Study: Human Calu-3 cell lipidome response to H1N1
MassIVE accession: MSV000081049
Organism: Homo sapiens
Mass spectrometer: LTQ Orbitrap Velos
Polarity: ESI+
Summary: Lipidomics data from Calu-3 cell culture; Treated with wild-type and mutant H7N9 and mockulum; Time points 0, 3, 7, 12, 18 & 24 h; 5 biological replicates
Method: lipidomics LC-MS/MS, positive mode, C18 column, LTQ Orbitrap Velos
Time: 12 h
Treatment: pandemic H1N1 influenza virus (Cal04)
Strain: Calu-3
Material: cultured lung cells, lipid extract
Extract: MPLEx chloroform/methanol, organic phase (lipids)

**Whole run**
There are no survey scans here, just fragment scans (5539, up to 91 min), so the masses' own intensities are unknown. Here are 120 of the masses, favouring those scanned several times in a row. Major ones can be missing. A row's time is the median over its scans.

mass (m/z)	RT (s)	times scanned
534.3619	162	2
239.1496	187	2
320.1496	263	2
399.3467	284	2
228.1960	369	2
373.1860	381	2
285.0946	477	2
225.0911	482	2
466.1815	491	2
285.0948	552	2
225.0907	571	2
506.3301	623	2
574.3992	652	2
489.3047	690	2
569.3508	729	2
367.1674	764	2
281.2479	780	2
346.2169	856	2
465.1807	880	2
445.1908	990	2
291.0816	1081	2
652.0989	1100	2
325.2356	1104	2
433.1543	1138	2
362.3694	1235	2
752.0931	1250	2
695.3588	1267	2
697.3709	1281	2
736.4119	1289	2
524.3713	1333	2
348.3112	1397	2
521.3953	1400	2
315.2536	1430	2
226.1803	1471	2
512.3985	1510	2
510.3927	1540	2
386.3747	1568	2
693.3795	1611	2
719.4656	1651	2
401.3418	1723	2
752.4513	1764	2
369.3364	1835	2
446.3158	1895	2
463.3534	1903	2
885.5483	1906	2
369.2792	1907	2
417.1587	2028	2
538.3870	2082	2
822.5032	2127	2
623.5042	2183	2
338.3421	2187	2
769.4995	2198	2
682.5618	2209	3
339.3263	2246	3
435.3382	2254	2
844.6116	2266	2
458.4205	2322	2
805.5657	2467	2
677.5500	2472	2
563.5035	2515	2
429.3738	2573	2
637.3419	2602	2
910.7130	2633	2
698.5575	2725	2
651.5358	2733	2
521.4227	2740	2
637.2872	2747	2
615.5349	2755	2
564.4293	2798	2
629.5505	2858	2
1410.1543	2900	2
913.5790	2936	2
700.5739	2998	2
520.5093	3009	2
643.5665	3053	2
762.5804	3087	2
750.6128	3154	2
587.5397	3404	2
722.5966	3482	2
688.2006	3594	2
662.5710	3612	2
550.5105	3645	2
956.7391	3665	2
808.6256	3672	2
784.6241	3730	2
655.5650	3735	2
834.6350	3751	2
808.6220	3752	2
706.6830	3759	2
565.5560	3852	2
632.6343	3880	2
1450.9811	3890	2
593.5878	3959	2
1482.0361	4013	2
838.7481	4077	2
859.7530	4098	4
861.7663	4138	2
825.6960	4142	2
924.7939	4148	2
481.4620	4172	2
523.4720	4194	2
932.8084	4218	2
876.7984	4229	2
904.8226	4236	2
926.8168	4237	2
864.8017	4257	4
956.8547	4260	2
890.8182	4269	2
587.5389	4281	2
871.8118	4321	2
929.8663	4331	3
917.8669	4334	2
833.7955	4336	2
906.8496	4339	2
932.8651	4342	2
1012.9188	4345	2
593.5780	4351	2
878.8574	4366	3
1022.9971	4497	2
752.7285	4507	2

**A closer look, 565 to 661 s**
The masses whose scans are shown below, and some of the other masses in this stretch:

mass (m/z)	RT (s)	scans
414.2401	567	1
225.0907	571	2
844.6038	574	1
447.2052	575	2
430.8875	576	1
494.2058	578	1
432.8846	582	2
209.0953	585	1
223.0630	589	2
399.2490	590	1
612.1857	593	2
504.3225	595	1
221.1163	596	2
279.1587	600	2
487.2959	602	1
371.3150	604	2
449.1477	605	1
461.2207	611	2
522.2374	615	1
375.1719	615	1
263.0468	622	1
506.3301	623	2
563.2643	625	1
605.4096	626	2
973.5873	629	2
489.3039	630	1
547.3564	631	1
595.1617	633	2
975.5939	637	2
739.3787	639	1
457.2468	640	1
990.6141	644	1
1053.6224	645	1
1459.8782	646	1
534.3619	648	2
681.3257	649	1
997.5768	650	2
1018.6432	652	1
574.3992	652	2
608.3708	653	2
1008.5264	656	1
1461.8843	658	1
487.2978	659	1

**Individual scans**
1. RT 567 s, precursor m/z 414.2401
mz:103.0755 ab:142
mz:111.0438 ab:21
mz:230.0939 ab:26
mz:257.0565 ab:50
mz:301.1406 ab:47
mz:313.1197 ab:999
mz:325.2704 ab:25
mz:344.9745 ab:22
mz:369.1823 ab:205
Mass differences fit C2H7N to 369.1823. Small ions: 103.0755 C5H11O2+. Ranked ion formulas (unconfirmed): C23H32N3O4+, score 0.31; C21H37NO5P+, score 0.22.

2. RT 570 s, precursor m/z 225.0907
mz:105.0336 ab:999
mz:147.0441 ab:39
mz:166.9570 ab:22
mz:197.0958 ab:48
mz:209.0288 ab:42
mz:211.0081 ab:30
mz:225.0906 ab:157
Ion C15H13O2+, likely [M+H]+ of C15H12O2; structure open.
Annotated peaks:
105.0336 = C7H5O+ loss of C8H8O
197.0958 = C14H13O+ loss of CO
225.0906 = C15H13O2+ precursor
Candidates for C15H12O2 [M+H]+, with the chance of each:
Dibenzoylmethane, O=C(CC(=O)c1ccccc1)c1ccccc1: 0.29
phenyl-(3-phenyloxiran-2-yl)methanone, O=C(c1ccccc1)C1OC1c1ccccc1: 0.04
something else: 0.67

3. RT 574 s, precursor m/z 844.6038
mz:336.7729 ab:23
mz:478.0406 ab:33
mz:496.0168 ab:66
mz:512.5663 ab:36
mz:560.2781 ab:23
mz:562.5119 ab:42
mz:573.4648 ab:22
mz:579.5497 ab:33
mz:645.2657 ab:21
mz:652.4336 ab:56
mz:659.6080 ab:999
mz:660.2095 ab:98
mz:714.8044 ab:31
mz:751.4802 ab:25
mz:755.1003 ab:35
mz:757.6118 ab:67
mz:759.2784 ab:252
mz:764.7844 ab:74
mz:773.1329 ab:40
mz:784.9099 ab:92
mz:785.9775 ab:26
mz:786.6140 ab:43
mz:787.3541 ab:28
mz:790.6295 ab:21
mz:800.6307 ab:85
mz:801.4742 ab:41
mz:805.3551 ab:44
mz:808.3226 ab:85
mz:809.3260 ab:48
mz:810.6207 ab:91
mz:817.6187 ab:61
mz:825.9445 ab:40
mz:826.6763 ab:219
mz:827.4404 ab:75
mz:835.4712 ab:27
Best ion formula, uncertain: C46H87NO10P+. A better scan would help confirm this.
Annotated peaks:
659.6080 = C40H84O4P+ loss of C6H3NO6
757.6118 = C44H86O7P+ loss of C2HNO3

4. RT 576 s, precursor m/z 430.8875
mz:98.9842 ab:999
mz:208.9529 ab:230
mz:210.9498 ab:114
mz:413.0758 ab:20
Reads as inorganic or metal-containing ion.

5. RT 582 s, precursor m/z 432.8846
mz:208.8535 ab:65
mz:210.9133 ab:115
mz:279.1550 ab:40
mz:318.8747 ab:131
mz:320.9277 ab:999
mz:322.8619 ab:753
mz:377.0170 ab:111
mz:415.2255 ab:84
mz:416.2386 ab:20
Reads as inorganic or metal-containing ion. A better scan would help confirm this.

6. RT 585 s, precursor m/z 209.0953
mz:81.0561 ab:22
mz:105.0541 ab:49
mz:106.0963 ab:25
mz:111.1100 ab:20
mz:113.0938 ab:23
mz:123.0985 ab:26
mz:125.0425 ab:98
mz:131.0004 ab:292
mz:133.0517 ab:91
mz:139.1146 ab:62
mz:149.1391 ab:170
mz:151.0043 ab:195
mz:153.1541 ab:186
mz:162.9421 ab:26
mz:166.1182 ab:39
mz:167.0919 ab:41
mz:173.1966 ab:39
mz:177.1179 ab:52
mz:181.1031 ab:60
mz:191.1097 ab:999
Best ion formula, uncertain: C15H13O+. A better scan would help confirm this. Much of the strong signal is not assigned to this ion.

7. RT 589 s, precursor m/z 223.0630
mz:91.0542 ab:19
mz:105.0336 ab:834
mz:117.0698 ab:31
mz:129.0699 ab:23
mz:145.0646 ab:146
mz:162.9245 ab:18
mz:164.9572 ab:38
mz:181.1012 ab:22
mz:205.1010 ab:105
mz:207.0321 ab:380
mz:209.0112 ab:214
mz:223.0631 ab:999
Reads as siloxane background ion. A better scan would help confirm this.

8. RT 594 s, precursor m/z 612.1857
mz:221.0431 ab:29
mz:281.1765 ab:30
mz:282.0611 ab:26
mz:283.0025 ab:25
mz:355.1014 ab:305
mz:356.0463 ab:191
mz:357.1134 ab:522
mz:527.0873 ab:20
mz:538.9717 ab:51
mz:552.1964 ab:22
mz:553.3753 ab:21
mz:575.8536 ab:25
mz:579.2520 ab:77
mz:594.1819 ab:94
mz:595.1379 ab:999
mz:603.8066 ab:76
Reads as siloxane background ion. A better scan would help confirm this.

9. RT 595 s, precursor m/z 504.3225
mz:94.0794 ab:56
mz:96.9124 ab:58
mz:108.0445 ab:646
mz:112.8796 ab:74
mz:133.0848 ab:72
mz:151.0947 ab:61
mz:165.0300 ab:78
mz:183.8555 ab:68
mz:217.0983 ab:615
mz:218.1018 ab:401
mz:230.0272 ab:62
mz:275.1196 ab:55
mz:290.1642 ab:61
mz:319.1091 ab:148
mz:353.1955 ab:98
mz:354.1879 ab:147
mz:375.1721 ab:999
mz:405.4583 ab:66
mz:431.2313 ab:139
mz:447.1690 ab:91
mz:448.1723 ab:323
Best ion formula, uncertain: C29H47NO4P+.
Annotated peaks:
217.0983 = C10H18O3P+
319.1091 = C17H20O4P+ loss of C12H27N
375.1721 = C21H28O4P+ loss of C8H19N

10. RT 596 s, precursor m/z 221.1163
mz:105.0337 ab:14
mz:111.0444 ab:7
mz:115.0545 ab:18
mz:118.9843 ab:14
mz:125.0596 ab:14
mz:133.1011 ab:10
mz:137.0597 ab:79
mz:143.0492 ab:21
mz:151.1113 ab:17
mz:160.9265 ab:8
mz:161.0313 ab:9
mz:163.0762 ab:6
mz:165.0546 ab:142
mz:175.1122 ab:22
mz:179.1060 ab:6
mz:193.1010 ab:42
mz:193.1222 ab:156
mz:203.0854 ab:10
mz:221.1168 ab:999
Ion C13H17O3+, likely [M+H]+ of C13H16O3; structure open.
Annotated peaks:
105.0337 = C7H5O+ loss of C6H12O2
111.0444 = C6H7O2+ loss of C7H10O
115.0545 = C9H7+ loss of C4H10O3
125.0596 = C7H9O2+ loss of C6H8O
133.1011 = C10H13+ loss of C3H4O3
137.0597 = C8H9O2+ loss of C5H8O
143.0492 = C10H7O+
151.1113 = C10H15O+ loss of C3H2O2
163.0762 = C10H11O2+ loss of C3H6O
165.0546 = C9H9O3+ loss of C4H8
175.1122 = C12H15O+ loss of CH2O2
193.1222 = C12H17O2+ loss of CO
221.1168 = C13H17O3+ precursor
Candidates for C13H16O3 [M+H]+, with the chance of each:
8-methoxy-2,2-dimethyl-3,4-dihydrochromene-6-carbaldehyde, COc1cc(C=O)cc2c1OC(C)(C)CC2: 0.25
something else: 0.75

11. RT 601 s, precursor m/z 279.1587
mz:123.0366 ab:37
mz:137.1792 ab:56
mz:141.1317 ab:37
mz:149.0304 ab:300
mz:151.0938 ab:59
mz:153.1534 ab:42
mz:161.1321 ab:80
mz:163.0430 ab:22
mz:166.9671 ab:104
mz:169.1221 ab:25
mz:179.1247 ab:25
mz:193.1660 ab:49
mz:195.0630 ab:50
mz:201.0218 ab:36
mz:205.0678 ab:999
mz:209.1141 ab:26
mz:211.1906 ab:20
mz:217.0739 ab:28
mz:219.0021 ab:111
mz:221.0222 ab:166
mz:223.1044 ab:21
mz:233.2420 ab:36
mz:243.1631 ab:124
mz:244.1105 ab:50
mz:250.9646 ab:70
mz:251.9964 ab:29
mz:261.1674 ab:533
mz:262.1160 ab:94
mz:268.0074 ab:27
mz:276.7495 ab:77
The ion is C16H23O4+. A better scan would help confirm this. Much of the strong signal is not assigned to this ion.

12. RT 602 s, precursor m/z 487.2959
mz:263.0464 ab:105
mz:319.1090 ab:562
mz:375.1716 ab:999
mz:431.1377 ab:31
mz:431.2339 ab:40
Ion C29H44O4P+, likely [M+H]+ of C29H43O4P; structure open. Likely class: Organic phosphoric acids and derivatives.
Annotated peaks:
263.0464 = C13H12O4P+
319.1090 = C17H20O4P+ loss of C12H24
375.1716 = C21H28O4P+ loss of C8H16
Candidates for C29H43O4P [M+H]+, with the chance of each:
CC(C)(C)c1cc2c(c(C(C)(C)C)c1)OP(=O)(O)Oc1c(cc(C(C)(C)C)cc1C(C)(C)C)C2: 0.33
CC(C)(C)c1ccc2c(C(C)(C)C)c1Cc1c(C(C)(C)C)ccc(c1C(C)(C)C)OP(=O)(O)O2: 0.04
COP1(=O)Oc2c(cc(C(C)(C)C)cc2C(C)(C)C)-c2cc(C(C)(C)C)cc(C(C)(C)C)c2O1: 0.04
CC(C)(C)c1cc2c(c(C(C)(C)C)c1)Cc1c(cc(C(C)(C)C)cc1C(C)(C)C)OP(=O)(O)O2: 0.04
something else: 0.55

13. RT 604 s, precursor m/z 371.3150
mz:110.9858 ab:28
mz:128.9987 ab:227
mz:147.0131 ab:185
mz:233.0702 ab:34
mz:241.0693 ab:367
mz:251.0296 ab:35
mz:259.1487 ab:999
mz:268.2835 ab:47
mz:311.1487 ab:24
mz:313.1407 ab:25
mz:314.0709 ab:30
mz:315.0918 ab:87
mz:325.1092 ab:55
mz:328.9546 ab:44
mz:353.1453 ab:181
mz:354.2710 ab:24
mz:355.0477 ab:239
The ion is C22H43O4+. A better scan would help confirm this. Much of the strong signal is not assigned to this ion.

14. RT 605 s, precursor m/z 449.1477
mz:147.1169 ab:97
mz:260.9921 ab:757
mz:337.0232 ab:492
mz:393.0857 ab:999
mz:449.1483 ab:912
Mass differences fit C4H8 to 393.0857. Small ions: 147.1169 C11H15+. Ranked ion formulas (unconfirmed): C21H26N2O7P+, score 0.41.

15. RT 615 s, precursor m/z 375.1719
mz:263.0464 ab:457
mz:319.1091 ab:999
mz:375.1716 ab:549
Best ion formula, uncertain: C21H28O4P+.
Annotated peaks:
263.0464 = C13H12O4P+ loss of C8H16
319.1091 = C17H20O4P+ loss of C4H8
375.1716 = C21H28O4P+ precursor

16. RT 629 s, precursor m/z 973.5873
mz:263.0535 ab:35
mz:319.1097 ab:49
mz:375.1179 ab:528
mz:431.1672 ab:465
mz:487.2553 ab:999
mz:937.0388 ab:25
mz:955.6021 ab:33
Best ion formula, uncertain: C58H87O8P2+. A better scan would help confirm this.
Annotated peaks:
319.1097 = C17H20O4P+

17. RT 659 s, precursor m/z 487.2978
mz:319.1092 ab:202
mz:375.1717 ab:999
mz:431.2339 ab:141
Ion C29H44O4P+, likely [M+H]+ of C29H43O4P; structure open. Likely class: Organic phosphoric acids and derivatives.
Annotated peaks:
319.1092 = C17H20O4P+ loss of C12H24
375.1717 = C21H28O4P+ loss of C8H16
431.2339 = C25H36O4P+ loss of C4H8
Candidates for C29H43O4P [M+H]+, with the chance of each:
CC(C)(C)c1cc2c(c(C(C)(C)C)c1)OP(=O)(O)Oc1c(cc(C(C)(C)C)cc1C(C)(C)C)C2: 0.48
CC(C)(C)c1ccc2c(C(C)(C)C)c1Cc1c(C(C)(C)C)ccc(c1C(C)(C)C)OP(=O)(O)O2: 0.04
COP1(=O)Oc2c(cc(C(C)(C)C)cc2C(C)(C)C)-c2cc(C(C)(C)C)cc(C(C)(C)C)c2O1: 0.04
CC(C)(C)c1cc2c(c(C(C)(C)C)c1)Cc1c(cc(C(C)(C)C)cc1C(C)(C)C)OP(=O)(O)O2: 0.04
something else: 0.40

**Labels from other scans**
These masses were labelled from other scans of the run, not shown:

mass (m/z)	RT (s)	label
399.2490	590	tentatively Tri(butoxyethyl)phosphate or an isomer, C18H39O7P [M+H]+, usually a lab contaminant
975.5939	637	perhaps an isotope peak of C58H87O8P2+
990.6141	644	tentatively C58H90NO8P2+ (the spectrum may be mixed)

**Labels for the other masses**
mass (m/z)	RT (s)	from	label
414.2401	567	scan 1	unknown
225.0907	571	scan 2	probably C15H12O2 [M+H]+
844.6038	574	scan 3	tentatively C46H87NO10P+
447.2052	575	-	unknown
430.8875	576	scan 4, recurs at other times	probably an inorganic or metal-containing ion (perhaps background, or a peak's tail)
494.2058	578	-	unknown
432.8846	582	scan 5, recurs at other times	probably an inorganic or metal-containing ion (perhaps background, or a peak's tail)
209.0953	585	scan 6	tentatively C15H13O+ (the spectrum may be mixed)
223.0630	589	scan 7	probably a siloxane background ion
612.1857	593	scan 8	probably a siloxane background ion
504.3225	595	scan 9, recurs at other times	tentatively C29H47NO4P+ (perhaps background, or a peak's tail)
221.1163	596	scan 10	probably C13H16O3 [M+H]+
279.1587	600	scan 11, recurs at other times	probably C16H23O4+ (the spectrum may be mixed) (perhaps background, or a peak's tail)
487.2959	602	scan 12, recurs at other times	probably C29H43O4P [M+H]+ (perhaps background, or a peak's tail)
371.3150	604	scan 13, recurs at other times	probably C22H43O4+ (the spectrum may be mixed) (perhaps background, or a peak's tail)
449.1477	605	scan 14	unknown
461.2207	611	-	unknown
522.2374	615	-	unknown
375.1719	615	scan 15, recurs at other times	tentatively C21H28O4P+ (perhaps background, or a peak's tail)
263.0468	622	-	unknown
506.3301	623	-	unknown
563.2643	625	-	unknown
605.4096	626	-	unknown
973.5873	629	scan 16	tentatively C58H87O8P2+
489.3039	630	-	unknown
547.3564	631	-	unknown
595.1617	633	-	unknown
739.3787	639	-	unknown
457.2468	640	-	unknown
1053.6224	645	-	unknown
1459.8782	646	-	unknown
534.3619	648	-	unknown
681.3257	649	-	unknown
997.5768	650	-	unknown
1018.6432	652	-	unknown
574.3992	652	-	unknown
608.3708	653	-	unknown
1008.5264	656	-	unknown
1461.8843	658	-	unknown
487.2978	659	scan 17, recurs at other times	probably C29H43O4P [M+H]+ (perhaps background, or a peak's tail)